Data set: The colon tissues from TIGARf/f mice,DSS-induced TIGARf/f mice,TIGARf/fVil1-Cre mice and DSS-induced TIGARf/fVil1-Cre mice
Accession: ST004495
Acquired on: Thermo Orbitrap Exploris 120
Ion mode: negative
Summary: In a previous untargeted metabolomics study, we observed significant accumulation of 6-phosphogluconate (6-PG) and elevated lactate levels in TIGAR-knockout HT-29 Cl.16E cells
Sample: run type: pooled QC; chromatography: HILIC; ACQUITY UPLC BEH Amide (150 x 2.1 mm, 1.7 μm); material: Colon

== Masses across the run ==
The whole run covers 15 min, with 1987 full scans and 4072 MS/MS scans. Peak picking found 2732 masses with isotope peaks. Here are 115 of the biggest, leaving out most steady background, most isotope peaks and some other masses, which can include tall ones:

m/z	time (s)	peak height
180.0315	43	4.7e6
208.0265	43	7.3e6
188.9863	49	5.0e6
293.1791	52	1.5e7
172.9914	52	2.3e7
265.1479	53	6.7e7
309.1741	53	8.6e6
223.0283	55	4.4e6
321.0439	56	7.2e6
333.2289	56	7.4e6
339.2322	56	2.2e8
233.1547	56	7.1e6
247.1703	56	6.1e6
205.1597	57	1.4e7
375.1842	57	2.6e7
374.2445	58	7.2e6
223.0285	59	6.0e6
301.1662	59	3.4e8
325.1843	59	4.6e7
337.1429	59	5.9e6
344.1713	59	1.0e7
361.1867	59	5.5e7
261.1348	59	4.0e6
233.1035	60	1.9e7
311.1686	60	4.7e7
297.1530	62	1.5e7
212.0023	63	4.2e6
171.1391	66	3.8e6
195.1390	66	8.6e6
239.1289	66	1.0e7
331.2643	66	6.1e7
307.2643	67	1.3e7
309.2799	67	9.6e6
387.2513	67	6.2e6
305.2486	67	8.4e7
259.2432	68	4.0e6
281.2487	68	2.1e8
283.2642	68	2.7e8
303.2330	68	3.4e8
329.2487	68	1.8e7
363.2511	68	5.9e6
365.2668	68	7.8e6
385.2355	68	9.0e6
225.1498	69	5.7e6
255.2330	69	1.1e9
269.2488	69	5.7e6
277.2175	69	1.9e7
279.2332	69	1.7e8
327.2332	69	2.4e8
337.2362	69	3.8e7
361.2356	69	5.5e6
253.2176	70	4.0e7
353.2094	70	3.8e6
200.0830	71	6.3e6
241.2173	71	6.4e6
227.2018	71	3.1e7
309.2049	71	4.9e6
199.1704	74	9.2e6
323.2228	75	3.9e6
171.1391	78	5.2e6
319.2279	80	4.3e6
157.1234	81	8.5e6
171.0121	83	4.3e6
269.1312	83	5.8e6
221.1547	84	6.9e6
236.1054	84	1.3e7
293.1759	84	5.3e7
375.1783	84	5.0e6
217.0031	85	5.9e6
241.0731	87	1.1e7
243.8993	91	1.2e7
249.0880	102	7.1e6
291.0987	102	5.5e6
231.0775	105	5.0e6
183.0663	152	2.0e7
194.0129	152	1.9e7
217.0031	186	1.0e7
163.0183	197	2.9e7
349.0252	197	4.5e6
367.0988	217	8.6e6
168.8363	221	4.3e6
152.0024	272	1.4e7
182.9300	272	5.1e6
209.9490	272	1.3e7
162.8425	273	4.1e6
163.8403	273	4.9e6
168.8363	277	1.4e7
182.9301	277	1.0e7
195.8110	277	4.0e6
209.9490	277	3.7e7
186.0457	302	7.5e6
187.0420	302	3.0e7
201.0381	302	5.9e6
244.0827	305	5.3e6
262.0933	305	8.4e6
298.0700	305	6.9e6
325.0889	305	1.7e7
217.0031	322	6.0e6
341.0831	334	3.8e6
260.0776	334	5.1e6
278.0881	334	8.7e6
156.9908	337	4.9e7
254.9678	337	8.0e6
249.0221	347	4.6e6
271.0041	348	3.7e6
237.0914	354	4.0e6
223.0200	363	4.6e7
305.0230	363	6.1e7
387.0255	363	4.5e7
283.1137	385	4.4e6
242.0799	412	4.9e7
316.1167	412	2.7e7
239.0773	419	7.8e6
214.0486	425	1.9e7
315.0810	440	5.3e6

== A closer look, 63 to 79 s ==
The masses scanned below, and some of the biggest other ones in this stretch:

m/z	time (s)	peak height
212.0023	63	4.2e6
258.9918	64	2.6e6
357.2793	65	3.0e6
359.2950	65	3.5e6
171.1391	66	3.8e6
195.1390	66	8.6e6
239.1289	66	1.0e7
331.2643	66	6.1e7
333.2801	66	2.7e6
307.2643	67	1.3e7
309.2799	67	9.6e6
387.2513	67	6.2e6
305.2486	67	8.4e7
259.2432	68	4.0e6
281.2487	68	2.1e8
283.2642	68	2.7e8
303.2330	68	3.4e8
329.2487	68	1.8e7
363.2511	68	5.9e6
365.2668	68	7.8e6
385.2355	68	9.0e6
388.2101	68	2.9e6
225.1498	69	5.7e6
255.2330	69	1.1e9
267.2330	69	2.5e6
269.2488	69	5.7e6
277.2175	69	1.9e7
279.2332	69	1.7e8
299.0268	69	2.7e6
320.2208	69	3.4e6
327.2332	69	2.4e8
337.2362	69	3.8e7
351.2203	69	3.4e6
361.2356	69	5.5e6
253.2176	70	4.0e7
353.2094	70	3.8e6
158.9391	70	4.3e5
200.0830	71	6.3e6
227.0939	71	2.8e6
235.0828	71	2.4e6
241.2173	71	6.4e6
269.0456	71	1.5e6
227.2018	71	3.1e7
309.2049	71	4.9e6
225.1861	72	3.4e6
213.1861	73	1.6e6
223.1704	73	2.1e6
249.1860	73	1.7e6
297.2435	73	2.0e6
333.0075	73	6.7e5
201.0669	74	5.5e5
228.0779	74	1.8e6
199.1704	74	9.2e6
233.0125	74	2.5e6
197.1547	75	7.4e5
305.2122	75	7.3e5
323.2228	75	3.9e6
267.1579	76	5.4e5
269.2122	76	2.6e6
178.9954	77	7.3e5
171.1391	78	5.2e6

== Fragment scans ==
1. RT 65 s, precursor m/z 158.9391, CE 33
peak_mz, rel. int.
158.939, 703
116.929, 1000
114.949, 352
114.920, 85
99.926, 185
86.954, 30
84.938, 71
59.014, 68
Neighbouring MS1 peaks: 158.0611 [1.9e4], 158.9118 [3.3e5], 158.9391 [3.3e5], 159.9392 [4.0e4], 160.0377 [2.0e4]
Likely inorganic or metal-containing ion. Estimated probability 0.80. The spectrum may be mixed.

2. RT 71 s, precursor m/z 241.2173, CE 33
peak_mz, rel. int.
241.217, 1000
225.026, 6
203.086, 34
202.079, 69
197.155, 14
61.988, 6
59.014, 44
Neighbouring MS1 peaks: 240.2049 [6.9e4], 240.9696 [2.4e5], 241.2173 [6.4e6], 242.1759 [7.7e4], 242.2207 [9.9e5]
The ion is C15H29O2-.

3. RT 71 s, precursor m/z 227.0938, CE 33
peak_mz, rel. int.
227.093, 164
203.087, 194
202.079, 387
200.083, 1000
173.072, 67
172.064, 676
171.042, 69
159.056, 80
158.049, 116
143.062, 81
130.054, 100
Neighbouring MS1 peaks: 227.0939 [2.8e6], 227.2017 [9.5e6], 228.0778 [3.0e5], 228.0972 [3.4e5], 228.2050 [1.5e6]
Tentative composition C12H11N4O-. Estimated probability 0.51. The spectrum may be mixed.
Peak assignments:
- 227.093 C12H11N4O- precursor
- 200.083 C11H10N3O- (HCN lost)
- 173.072 C10H9N2O- (C2H2N2 lost)
- 172.064 C10H8N2O-•
- 159.056 C9H7N2O- (C3H4N2 lost)
- 158.049 C9H6N2O-•
- 143.062 C9H7N2- (C3H4N2O lost)
Structure candidates for C12H12N4O [M-H]-, most likely first:
- C=CCc1cccc(C=Nc2ncn[nH]2)c1O 0.15
- none of these 0.85

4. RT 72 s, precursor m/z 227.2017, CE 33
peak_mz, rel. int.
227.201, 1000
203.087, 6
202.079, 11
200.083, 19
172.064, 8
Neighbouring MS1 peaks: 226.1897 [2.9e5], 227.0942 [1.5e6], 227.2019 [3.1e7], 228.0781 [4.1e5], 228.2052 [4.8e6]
Ion C14H27O2-, likely [M-H]- of C14H28O2; structure open.

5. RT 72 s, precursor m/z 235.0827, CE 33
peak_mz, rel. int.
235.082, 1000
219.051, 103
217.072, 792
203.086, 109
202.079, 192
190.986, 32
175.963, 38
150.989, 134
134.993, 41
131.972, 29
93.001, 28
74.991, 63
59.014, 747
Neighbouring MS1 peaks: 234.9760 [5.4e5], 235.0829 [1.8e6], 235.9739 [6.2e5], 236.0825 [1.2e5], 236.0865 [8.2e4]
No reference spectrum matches. Tentative formulas, best first: C9H15O7-, score 0.94. Top candidate: [M-H]- of C9H16O7. Under C9H15O7-: fragment formulas: 219.051 C8H11O7-, 217.072 C9H13O6-, 134.993 C3H3O6-, 59.014 C2H3O2-. Mass differences fit H2O to 217.072.

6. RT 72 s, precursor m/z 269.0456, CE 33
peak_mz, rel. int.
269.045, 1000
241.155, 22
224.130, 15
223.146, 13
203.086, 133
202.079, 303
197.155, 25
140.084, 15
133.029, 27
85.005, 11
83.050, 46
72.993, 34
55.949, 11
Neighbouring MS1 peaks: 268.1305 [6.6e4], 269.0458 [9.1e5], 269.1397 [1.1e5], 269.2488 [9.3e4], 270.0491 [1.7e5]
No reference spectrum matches. No confident formula. Small ions: 83.050 C5H7O-, 72.993 C2HO3-.

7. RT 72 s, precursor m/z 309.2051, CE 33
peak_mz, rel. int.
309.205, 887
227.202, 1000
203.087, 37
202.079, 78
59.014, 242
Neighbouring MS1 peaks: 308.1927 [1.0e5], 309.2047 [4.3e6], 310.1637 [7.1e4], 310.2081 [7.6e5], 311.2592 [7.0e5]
Elutes with scan 4, and the two masses fit one molecule, C14H28O2, as [M-H]- there and [M-H+CH3COONa]- here. Without that clue: Tentatively the lipid FA 15:0 (C15H30O2, [M-H+HCOONa]-). This ion alone may not settle the call. Estimated probability 0.50.
Peak assignments:
- 309.205 C16H30NaO4- precursor
- 227.202 C14H27O2- (C2H3NaO2 lost)
- 59.014 C2H3O2-

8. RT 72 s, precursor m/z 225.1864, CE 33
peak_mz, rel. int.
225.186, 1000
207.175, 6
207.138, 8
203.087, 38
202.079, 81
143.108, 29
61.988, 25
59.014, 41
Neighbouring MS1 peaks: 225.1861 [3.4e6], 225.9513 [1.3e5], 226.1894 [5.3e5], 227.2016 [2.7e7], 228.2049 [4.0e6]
The ion is C14H25O2-.

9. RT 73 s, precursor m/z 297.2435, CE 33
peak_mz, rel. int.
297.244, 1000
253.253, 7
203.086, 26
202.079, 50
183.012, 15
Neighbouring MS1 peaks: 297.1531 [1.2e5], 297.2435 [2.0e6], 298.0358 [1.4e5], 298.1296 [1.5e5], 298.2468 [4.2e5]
Ion C18H33O3-, likely [M-H]- of C18H34O3; structure open.

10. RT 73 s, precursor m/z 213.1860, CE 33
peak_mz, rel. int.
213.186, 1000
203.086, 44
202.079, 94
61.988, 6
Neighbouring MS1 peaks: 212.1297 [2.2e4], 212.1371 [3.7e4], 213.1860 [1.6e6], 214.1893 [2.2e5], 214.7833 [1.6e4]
Tentative composition C13H25O2-.

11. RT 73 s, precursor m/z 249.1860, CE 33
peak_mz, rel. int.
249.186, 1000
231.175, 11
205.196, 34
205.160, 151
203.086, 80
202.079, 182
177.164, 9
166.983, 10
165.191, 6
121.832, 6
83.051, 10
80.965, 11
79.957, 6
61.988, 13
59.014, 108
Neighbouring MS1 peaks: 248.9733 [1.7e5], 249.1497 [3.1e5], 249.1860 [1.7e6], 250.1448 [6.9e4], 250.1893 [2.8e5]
The ion is C16H25O2-. Estimated probability 0.98. Class: Fatty Acyls.
Peak assignments:
- 249.186 C16H25O2- precursor
- 231.175 C16H23O- (H2O lost)
- 205.196 C15H25- (CO2 lost)
- 205.160 C14H21O- (C2H4O lost)
- 177.164 C13H21- (C3H4O2 lost)
- 83.051 C5H7O-
- 59.014 C2H3O2-

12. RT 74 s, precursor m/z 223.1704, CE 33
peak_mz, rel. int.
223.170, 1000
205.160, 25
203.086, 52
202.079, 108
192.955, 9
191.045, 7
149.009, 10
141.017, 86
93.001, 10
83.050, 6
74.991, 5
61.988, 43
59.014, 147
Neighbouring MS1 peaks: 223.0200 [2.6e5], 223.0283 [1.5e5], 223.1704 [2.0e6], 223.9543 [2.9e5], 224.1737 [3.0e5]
The ion is C14H23O2-.

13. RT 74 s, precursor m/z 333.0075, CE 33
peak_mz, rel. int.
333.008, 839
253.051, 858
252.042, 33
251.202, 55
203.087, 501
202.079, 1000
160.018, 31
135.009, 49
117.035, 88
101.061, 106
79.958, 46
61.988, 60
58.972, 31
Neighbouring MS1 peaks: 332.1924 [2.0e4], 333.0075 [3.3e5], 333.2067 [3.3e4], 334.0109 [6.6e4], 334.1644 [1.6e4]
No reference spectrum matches. No confident formula. Mass differences fit SO3 to 253.051. Small ions: 101.061 C5H9O2-.

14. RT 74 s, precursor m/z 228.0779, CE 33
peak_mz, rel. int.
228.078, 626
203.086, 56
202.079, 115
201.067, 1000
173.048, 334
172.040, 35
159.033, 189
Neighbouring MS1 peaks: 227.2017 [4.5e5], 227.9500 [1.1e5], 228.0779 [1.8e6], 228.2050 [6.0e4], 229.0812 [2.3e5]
Ion C12H10N3O2-, likely [M-H]- of C12H11N3O2; structure open. Estimated probability 0.86.
Peak assignments:
- 228.078 C12H10N3O2- precursor
- 201.067 C11H9N2O2- (HCN lost)
- 173.048 C10H7NO2-•
- 159.033 C9H5NO2-•

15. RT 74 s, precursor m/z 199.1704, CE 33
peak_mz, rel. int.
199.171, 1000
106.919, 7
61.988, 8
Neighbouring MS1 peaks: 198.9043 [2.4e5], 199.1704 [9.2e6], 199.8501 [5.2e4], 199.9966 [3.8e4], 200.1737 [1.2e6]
Tentative composition C12H23O2-.

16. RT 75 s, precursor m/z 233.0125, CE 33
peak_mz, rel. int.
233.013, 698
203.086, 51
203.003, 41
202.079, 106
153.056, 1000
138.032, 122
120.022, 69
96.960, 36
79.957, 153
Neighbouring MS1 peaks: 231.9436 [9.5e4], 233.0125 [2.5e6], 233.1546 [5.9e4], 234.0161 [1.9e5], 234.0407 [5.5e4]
Ion C8H9O6S-, likely [M-H]- of C8H10O6S; structure open. Estimated probability 0.95. Class: Organic sulfuric acids and derivatives.
Peak assignments:
- 233.013 C8H9O6S- precursor
- 203.003 C7H7O5S- (CH2O lost)
- 153.056 C8H9O3- (SO3 lost)
- 138.032 C7H6O3-•
Structure candidates for C8H10O6S [M-H]-, most likely first:
- (2,6-dimethoxyphenyl)oxidanesulfonic acid, COc1cccc(OC)c1OS(=O)(=O)O 0.19
- (2,3-dimethoxyphenyl) hydrogen sulfate, COc1cccc(OS(=O)(=O)O)c1OC 0.10
- none of these 0.71

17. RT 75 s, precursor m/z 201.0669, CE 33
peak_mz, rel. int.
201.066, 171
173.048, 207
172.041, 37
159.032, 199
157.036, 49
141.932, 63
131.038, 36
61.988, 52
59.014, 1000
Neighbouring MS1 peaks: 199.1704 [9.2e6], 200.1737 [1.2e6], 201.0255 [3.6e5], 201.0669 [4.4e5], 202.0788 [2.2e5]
Elutes with scan 14, which has this ion among its fragments, so it may be a piece formed before the scan. From this scan alone: The ion is C11H9N2O2-. Estimated probability 0.97.
Peak assignments:
- 201.066 C11H9N2O2- precursor
- 173.048 C10H7NO2-•
- 159.032 C9H5NO2-•
- 59.014 C2H3O2-

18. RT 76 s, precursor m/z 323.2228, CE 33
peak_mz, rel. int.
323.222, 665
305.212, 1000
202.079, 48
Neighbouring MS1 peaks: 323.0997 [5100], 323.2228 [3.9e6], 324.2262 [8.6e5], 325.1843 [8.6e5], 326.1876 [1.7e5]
Ion C19H31O4-, likely [M-H]- of C19H32O4; structure open. Estimated probability 0.88.
Peak assignments:
- 323.222 C19H31O4- precursor
- 305.212 C19H29O3- (H2O lost)
Structure candidates for C19H32O4 [M-H]-, most likely first:
- CCCCCC=CCC1C(O)CC(=O)C1CCCCCC(=O)O 0.15
- CCCCCC=CCC1C2CC(OO2)C1CCCCCC(=O)O 0.13
- 5-butyl-2-(7-carboxyheptyl)cyclohex-3-ene-1-carboxylic acid, CCCCC1C=CC(CCCCCCCC(=O)O)C(C(=O)O)C1 0.09
- O=C(O)CCCCCCCC1=C(CCCCCCCC(=O)O)C1 (in silico) 0.04
- none of these 0.59

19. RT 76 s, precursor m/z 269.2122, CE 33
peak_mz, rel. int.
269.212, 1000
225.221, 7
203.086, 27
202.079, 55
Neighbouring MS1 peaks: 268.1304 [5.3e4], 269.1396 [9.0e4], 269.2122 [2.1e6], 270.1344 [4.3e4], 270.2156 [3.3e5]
The ion is C16H29O3-. A better scan would help confirm this.

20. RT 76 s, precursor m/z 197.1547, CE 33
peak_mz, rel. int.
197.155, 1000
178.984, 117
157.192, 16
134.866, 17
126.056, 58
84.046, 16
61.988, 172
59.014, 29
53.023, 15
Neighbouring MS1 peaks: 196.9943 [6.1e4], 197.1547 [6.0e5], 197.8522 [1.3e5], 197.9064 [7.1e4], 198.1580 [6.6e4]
Tentative composition C12H21O2-.

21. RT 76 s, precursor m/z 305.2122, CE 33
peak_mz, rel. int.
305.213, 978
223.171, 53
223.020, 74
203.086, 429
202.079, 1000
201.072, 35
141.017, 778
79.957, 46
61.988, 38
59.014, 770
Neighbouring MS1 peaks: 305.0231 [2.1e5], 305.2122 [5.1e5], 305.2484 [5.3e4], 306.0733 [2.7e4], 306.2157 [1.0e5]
Comes out with scan 18, and the two masses fit one molecule, C19H32O4, as [M-H]- there and [M-H-H2O]- here. The ion is then C19H29O3-.

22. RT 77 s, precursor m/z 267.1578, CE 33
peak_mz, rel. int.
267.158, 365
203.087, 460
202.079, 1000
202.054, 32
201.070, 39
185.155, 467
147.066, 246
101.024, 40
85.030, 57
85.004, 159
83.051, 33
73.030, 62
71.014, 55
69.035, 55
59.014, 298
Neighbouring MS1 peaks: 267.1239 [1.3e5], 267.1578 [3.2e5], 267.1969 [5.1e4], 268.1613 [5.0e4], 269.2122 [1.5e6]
Tentative composition C13H24NaO4-. This ion alone may not settle the call.

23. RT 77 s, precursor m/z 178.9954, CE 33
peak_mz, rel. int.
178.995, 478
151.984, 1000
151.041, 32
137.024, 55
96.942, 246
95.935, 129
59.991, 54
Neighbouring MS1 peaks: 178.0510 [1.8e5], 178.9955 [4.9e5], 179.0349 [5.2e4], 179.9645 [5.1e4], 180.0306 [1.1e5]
Likely inorganic or metal-containing ion. Estimated probability 0.65.

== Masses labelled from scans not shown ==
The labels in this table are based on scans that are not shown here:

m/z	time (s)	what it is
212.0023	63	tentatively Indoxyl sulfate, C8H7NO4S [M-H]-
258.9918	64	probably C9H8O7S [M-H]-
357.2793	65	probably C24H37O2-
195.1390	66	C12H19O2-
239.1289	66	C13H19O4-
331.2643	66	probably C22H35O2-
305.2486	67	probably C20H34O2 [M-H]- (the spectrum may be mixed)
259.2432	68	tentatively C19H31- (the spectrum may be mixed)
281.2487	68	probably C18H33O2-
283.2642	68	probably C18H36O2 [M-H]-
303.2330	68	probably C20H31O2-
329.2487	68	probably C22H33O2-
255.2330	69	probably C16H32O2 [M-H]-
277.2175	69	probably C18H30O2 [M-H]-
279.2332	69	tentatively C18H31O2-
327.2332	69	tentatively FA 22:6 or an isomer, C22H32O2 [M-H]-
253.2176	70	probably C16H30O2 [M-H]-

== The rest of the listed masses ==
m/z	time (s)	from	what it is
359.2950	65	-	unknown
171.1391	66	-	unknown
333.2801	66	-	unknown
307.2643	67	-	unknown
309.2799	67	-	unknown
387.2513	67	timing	probably [M-H+CH3COONa]- of the molecule that gives 305.2486 (C20H34O2)
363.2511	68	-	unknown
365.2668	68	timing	probably [M-H+CH3COONa]- of the molecule that gives 283.2642 (C18H36O2)
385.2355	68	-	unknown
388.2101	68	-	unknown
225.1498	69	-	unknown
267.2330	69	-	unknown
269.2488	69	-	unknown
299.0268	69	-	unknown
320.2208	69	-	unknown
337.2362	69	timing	probably [M-H+CH3COONa]- of the molecule that gives 255.2330 (C16H32O2)
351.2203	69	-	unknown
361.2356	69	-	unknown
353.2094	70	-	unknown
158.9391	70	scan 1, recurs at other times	probably an inorganic or metal-containing ion (perhaps background, or a peak's tail)
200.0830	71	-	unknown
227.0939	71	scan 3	tentatively C12H11N4O- (the spectrum may be mixed)
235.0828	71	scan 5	unknown
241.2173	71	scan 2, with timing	probably [M-H]- of the molecule that gives 309.2049 (tentatively FA 15:0)
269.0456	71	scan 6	unknown
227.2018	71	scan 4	probably C14H28O2 [M-H]-
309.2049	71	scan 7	tentatively FA 15:0, C15H30O2 [M-H+HCOONa]-
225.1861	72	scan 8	probably C14H25O2-
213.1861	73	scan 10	tentatively C13H25O2-
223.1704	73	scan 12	probably C14H23O2-
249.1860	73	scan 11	C16H25O2-
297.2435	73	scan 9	probably C18H34O3 [M-H]-
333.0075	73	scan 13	unknown
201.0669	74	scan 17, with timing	C11H9N2O2-, probably an in-source fragment of the molecule that gives 228.0779 (C12H11N3O2)
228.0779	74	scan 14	probably C12H11N3O2 [M-H]-
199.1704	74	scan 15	tentatively C12H23O2-
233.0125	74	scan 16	probably C8H10O6S [M-H]-
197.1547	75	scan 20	tentatively C12H21O2-
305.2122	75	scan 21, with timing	probably [M-H-H2O]- of the molecule that gives 323.2228 (C19H32O4)
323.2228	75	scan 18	probably C19H32O4 [M-H]-
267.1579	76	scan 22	tentatively C13H24NaO4-
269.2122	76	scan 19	probably C16H29O3-
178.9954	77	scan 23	probably an inorganic or metal-containing ion
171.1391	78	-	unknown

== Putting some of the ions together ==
- At 67 s, 2 masses probably come from one molecule, C20H34O2: 305.2486 [M-H]- and 387.2513 [M-H+CH3COONa]-.
- At 68 s, 2 masses probably come from one molecule, C18H36O2: 283.2642 [M-H]- and 365.2668 [M-H+CH3COONa]-.
- At 69 s, 2 masses probably come from one molecule, C16H32O2: 255.2330 [M-H]- and 337.2362 [M-H+CH3COONa]-.
- At 71 s, 2 masses probably come from one molecule, tentatively FA 15:0 (C15H30O2): 309.2049 [M-H+HCOONa]- and 241.2173 [M-H]-.
- At 74 s, 2 masses probably come from one molecule, C12H11N3O2: 228.0779 [M-H]- and 201.0669 fragment.
- At 75 s, 2 masses probably come from one molecule, C19H32O4: 323.2228 [M-H]- and 305.2122 [M-H-H2O]-.